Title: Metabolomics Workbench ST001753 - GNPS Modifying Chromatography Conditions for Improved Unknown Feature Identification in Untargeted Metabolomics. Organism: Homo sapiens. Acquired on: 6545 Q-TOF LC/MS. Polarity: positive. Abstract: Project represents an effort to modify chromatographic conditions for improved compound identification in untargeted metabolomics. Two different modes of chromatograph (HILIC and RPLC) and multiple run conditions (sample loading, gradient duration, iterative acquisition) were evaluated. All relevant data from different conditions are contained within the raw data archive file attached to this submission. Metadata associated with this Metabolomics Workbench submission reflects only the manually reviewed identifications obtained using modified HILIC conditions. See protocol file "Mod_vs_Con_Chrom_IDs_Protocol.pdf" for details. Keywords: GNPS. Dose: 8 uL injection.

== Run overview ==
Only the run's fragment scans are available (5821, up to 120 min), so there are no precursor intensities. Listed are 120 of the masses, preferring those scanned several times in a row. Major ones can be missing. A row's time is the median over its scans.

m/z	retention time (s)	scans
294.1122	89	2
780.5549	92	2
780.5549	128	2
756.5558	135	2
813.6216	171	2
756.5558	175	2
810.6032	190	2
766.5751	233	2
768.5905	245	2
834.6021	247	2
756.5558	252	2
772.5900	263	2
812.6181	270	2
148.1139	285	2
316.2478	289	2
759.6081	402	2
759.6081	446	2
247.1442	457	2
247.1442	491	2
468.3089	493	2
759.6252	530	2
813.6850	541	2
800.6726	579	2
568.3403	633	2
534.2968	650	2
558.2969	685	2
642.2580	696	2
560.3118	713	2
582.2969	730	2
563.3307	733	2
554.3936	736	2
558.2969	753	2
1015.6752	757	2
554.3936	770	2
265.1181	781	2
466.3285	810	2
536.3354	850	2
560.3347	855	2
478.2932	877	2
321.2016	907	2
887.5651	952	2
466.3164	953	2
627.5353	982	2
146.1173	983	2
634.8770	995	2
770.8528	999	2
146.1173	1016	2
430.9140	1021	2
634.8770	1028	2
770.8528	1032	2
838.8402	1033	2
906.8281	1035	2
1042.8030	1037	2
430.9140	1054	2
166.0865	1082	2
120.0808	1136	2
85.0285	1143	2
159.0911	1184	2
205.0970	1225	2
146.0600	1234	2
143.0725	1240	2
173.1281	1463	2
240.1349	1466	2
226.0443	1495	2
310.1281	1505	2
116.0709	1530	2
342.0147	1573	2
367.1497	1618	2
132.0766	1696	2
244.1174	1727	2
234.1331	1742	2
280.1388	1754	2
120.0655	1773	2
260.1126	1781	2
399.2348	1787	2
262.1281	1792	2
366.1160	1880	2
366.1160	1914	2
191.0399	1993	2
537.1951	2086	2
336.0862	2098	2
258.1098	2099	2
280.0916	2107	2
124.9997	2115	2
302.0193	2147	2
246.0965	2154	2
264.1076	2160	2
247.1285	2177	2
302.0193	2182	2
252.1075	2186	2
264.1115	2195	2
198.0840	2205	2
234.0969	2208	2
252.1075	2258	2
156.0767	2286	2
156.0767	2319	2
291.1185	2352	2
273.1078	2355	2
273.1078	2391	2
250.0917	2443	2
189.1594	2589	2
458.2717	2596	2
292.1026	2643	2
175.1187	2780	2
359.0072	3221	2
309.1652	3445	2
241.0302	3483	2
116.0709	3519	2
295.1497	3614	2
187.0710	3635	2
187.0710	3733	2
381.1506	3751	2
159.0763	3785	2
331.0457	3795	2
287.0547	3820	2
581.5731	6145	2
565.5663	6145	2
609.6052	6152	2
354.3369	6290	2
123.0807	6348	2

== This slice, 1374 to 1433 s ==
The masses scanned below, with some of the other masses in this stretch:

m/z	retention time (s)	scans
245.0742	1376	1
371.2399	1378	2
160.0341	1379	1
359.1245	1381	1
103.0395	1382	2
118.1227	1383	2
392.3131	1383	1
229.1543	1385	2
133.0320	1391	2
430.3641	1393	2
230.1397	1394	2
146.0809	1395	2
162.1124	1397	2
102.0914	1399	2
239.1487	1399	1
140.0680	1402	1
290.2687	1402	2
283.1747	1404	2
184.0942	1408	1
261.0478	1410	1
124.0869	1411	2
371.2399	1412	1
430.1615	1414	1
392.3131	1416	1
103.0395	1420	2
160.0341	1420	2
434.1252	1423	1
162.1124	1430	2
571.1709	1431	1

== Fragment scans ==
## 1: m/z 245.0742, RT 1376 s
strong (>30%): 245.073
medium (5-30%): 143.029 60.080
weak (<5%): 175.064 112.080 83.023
Tentative composition C7H14N2NaO6+. A better scan would help confirm this. Estimated probability 0.67.
Ranked candidates for C7H14N2O6 [M+Na]+:
  Antibiotic SF 1933, NC(=O)NC(C=O)C(O)C(O)C(O)CO 0.35
  something else 0.65

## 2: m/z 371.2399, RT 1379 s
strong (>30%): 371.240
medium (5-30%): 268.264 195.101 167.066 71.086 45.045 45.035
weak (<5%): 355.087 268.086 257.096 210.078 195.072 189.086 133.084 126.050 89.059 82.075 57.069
Low-mass fragments fit 89.059 C4H9O2+, 71.086 C5H11+, 57.069 C4H9+. Formula: undetermined. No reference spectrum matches.

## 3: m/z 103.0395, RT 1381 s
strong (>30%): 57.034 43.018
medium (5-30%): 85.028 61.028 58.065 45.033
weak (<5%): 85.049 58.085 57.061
Composition C4H7O3+; not identified further. Estimated probability 1.00.

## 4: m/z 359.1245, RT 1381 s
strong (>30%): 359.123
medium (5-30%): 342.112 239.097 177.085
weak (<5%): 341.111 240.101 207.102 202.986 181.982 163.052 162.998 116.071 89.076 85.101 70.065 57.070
Low-mass fragments fit 116.071 C5H10NO2+, 85.101 C6H13+, 70.065 C4H8N+, 57.070 C4H9+. Formula: undetermined. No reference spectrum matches.

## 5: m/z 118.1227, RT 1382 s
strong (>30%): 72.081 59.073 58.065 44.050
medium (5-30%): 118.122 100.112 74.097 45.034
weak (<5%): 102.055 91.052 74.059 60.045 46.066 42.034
Precursor loses H2O to 100.112, C2H6O to 72.081. Fragments: 72.081 C4H10N+, 58.065 C3H8N+. [M+H]+ of C6H15NO, probably N,N-Diethylethanolamine, CCN(CC)CCO. Estimated probability 0.80.
Ranked candidates for C6H15NO [M+H]+:
  N,N-Diethylethanolamine, CCN(CC)CCO 0.80
  something else 0.20

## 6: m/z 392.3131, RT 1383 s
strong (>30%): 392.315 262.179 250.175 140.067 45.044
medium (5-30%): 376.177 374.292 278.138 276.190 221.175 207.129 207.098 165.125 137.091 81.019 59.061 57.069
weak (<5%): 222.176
Low-mass fragments fit 59.061 C2H7N2+, 57.069 C4H9+. Formula: undetermined. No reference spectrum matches.

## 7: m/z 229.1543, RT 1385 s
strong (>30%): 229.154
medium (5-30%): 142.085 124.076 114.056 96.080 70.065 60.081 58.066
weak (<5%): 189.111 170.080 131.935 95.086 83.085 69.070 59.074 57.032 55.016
Composition C11H21N2O3+; not identified further. Estimated probability 0.99. Class: Carboxylic acids and derivatives.

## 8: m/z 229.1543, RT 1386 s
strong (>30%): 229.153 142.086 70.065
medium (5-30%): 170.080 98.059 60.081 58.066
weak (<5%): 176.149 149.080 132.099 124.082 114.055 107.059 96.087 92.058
Precursor loses C3H9N to 170.080. Fragment formulas: 142.086 C7H12NO2+, 70.065 C4H8N+, 60.081 C3H10N+. [M]+ of C11H21N2O3; best candidate, uncertain: Tmap, CC(C(=O)N1CCCC1C(=O)[O-])[N+](C)(C)C. Estimated probability 0.69. Class: Carboxylic acids and derivatives.
Ranked candidates for C11H20N2O3 [M]+:
  Tmap, CC(C(=O)N1CCCC1C(=O)[O-])[N+](C)(C)C 0.69
  something else 0.31

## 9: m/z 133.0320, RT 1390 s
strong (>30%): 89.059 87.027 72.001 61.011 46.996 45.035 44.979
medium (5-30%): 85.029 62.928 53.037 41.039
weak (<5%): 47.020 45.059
Ion C5H9O2S+, likely [M+H]+ of C5H8O2S; structure open. Estimated probability 0.91.
Ranked candidates for C5H8O2S [M+H]+:
  3-methylsulfanyloxolan-2-one, CSC1CCOC1=O 0.23
  something else 0.77

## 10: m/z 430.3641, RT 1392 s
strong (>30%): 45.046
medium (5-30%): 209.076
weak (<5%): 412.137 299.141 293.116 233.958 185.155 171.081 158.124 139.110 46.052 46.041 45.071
Formula candidates: C23H48N3O4+, score 0.21. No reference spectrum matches.

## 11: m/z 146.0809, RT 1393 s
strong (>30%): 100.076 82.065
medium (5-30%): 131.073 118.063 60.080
Assigned ions: 100.076 C5H10NO+, 82.065 C5H8N+, 60.080 C3H10N+. Ion C6H12NO3+, likely [M+H]+ of C6H11NO3; structure open. Estimated probability 0.96. Class: Carboxylic acids and derivatives.
Ranked candidates for C6H11NO3 [M+H]+:
  CN1CC(O)CC1C(=O)O 0.23
  O=C(O)C1CCC(O)CN1 0.09
  something else 0.68

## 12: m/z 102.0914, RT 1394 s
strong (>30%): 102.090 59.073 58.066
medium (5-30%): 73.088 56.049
Composition C5H12NO+; not identified further. May be an in-source fragment. Estimated probability 1.00.

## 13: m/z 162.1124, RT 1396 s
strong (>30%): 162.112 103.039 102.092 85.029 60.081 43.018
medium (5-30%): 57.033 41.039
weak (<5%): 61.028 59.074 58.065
Composition C7H16NO3+; not identified further. Estimated probability 1.00. Class: Organonitrogen compounds.

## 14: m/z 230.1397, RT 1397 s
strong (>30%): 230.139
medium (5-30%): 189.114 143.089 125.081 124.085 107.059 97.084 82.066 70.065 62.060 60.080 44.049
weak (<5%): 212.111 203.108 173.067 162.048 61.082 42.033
Tentative composition C12H16N5+. A better scan would help confirm this.

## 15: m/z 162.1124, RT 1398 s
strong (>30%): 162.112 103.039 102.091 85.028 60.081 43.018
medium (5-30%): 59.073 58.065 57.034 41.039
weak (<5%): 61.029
Composition C7H16NO3+; not identified further. Estimated probability 1.00. Class: Organonitrogen compounds.

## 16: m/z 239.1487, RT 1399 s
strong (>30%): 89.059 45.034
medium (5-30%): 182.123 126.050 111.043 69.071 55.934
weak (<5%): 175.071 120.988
Ion C10H23O6+, likely [M+H]+ of C10H22O6; structure open. A better scan would help confirm this. Estimated probability 0.91.
Ranked candidates for C10H22O6 [M+H]+:
  pentaethylene glycol, OCCOCCOCCOCCOCCO 0.46
  something else 0.54

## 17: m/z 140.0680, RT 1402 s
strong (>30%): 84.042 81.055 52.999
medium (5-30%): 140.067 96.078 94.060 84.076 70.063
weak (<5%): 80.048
Precursor loses CO2 to 96.078. Fragment formulas: 96.078 C4H11NNa+, 84.042 C2H7NNaO+, 80.048 C3H7NNa+, 52.999 CH2NaO+. Tentative composition C5H11NNaO2+. Estimated probability 0.51.
Ranked candidates for C5H11NO2 [M+Na]+:
  ethyl 3-aminopropanoate, CCOC(=O)CCN 0.13
  Amyl nitrite, CCCCCON=O 0.04
  something else 0.83

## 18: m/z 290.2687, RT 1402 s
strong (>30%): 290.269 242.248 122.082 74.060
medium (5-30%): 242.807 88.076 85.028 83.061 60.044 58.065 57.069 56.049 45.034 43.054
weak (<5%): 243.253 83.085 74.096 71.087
Assigned ions: 242.248 C15H32NO+, 122.082 C4H12NO3+, 88.076 C4H10NO+, 74.060 C3H8NO+, 58.065 C3H8N+, 56.049 C3H6N+. Tentatively N,N-bis(2-hydroxyethyl)dodecan-1-amine oxide, CCCCCCCCCCCC[N+]([O-])(CCO)CCO or a related isomer (C16H35NO3, [M+H]+). Estimated probability 0.53.

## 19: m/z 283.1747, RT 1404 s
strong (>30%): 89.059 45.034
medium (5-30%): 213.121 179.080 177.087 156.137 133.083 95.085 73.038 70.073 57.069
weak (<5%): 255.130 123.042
[M+H]+ of C12H26O7, probably Hexaethylene glycol, OCCOCCOCCOCCOCCOCCO. Estimated probability 0.79. Class: Organooxygen compounds. A better scan would help confirm this.
Ranked candidates for C12H26O7 [M+H]+:
  Hexaethylene glycol, OCCOCCOCCOCCOCCOCCO 0.79
  something else 0.21

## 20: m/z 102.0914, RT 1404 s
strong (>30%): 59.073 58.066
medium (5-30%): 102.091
[M]+ of C5H12NO; probably Glycine betaine aldehyde, C[N+](C)(C)CC=O or a near isomer. Estimated probability 0.84.
Ranked candidates for C5H12NO [M]+:
  Glycine betaine aldehyde, C[N+](C)(C)CC=O 0.47
  something else 0.53

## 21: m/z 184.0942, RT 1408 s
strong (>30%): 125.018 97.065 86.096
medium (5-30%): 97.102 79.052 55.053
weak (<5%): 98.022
Tentative composition C7H15NNaO3+. Estimated probability 0.89. Class: Organonitrogen compounds. Another ion of the same compound would help confirm this.

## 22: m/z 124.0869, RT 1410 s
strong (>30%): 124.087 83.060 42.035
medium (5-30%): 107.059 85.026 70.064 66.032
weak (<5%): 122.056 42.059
Composition C6H10N3+; not identified further. Estimated probability 1.00.

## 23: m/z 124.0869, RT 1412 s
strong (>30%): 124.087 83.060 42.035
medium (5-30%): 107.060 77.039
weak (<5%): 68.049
Composition C6H10N3+; not identified further. Estimated probability 1.00.

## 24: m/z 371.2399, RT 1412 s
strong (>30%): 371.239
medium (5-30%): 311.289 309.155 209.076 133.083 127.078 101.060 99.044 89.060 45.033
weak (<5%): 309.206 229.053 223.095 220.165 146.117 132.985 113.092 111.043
Low-mass fragments fit 89.060 C4H9O2+, 45.033 C2H5O+. Formula: undetermined. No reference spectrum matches.

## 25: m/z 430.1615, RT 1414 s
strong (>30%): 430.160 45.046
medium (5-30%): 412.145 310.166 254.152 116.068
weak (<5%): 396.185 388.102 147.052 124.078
Formula candidates: C21H24N3O7+, score 0.36. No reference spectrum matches.

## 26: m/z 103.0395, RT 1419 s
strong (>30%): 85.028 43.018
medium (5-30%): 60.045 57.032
Composition C4H7O3+; not identified further. Estimated probability 0.92.

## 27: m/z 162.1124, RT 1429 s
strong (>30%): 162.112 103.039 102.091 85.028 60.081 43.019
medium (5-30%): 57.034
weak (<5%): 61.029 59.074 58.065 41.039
Peaks explained: 103.039 C4H7O3+, 102.091 C5H12NO+, 85.028 C4H5O2+, 60.081 C3H10N+, 57.034 C3H5O+, 43.019 C2H3O+. Composition C7H16NO3+; not identified further. Estimated probability 1.00. Class: Organonitrogen compounds.

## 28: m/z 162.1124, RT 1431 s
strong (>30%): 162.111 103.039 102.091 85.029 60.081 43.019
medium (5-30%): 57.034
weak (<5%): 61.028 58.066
Composition C7H16NO3+; not identified further. Estimated probability 1.00. Class: Organonitrogen compounds.

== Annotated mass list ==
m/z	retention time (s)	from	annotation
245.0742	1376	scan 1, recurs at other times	tentatively C7H14N2NaO6+ (perhaps background, or a peak's tail)
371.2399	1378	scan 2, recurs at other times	no label (perhaps background, or a peak's tail)
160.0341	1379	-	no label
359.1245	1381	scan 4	no label
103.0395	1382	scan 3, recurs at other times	C4H7O3+ (perhaps background, or a peak's tail)
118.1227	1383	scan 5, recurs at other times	likely N,N-Diethylethanolamine, C6H15NO [M+H]+, usually a lab contaminant (perhaps background, or a peak's tail)
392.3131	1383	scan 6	no label
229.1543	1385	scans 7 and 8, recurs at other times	tentatively Tmap, C11H21N2O3 [M]+ (perhaps background, or a peak's tail)
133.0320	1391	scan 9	probably C5H8O2S [M+H]+
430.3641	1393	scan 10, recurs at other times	no label (perhaps background, or a peak's tail)
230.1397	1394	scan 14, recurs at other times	tentatively C12H16N5+ (perhaps background, or a peak's tail)
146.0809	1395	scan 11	probably C6H11NO3 [M+H]+
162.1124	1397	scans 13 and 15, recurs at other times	C7H16NO3+ (perhaps background, or a peak's tail)
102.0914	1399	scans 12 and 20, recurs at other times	likely Glycine betaine aldehyde or an isomer, C5H12NO [M]+ (perhaps background, or a peak's tail)
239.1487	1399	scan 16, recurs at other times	probably C10H22O6 [M+H]+ (perhaps background, or a peak's tail)
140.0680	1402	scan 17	tentatively C5H11NNaO2+
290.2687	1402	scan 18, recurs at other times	tentatively N,N-bis(2-hydroxyethyl)dodecan-1-amine oxide or an isomer, C16H35NO3 [M+H]+, usually a lab contaminant (perhaps background, or a peak's tail)
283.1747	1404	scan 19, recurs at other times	likely Hexaethylene glycol, C12H26O7 [M+H]+, usually a lab contaminant (perhaps background, or a peak's tail)
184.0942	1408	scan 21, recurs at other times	tentatively C7H15NNaO3+ (perhaps background, or a peak's tail)
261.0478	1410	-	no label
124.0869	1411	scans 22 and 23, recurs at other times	C6H10N3+ (perhaps background, or a peak's tail)
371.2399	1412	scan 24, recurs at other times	no label (perhaps background, or a peak's tail)
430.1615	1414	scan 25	no label
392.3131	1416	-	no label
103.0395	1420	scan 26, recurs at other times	C4H7O3+ (perhaps background, or a peak's tail)
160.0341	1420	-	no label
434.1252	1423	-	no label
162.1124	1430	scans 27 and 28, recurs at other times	C7H16NO3+ (perhaps background, or a peak's tail)
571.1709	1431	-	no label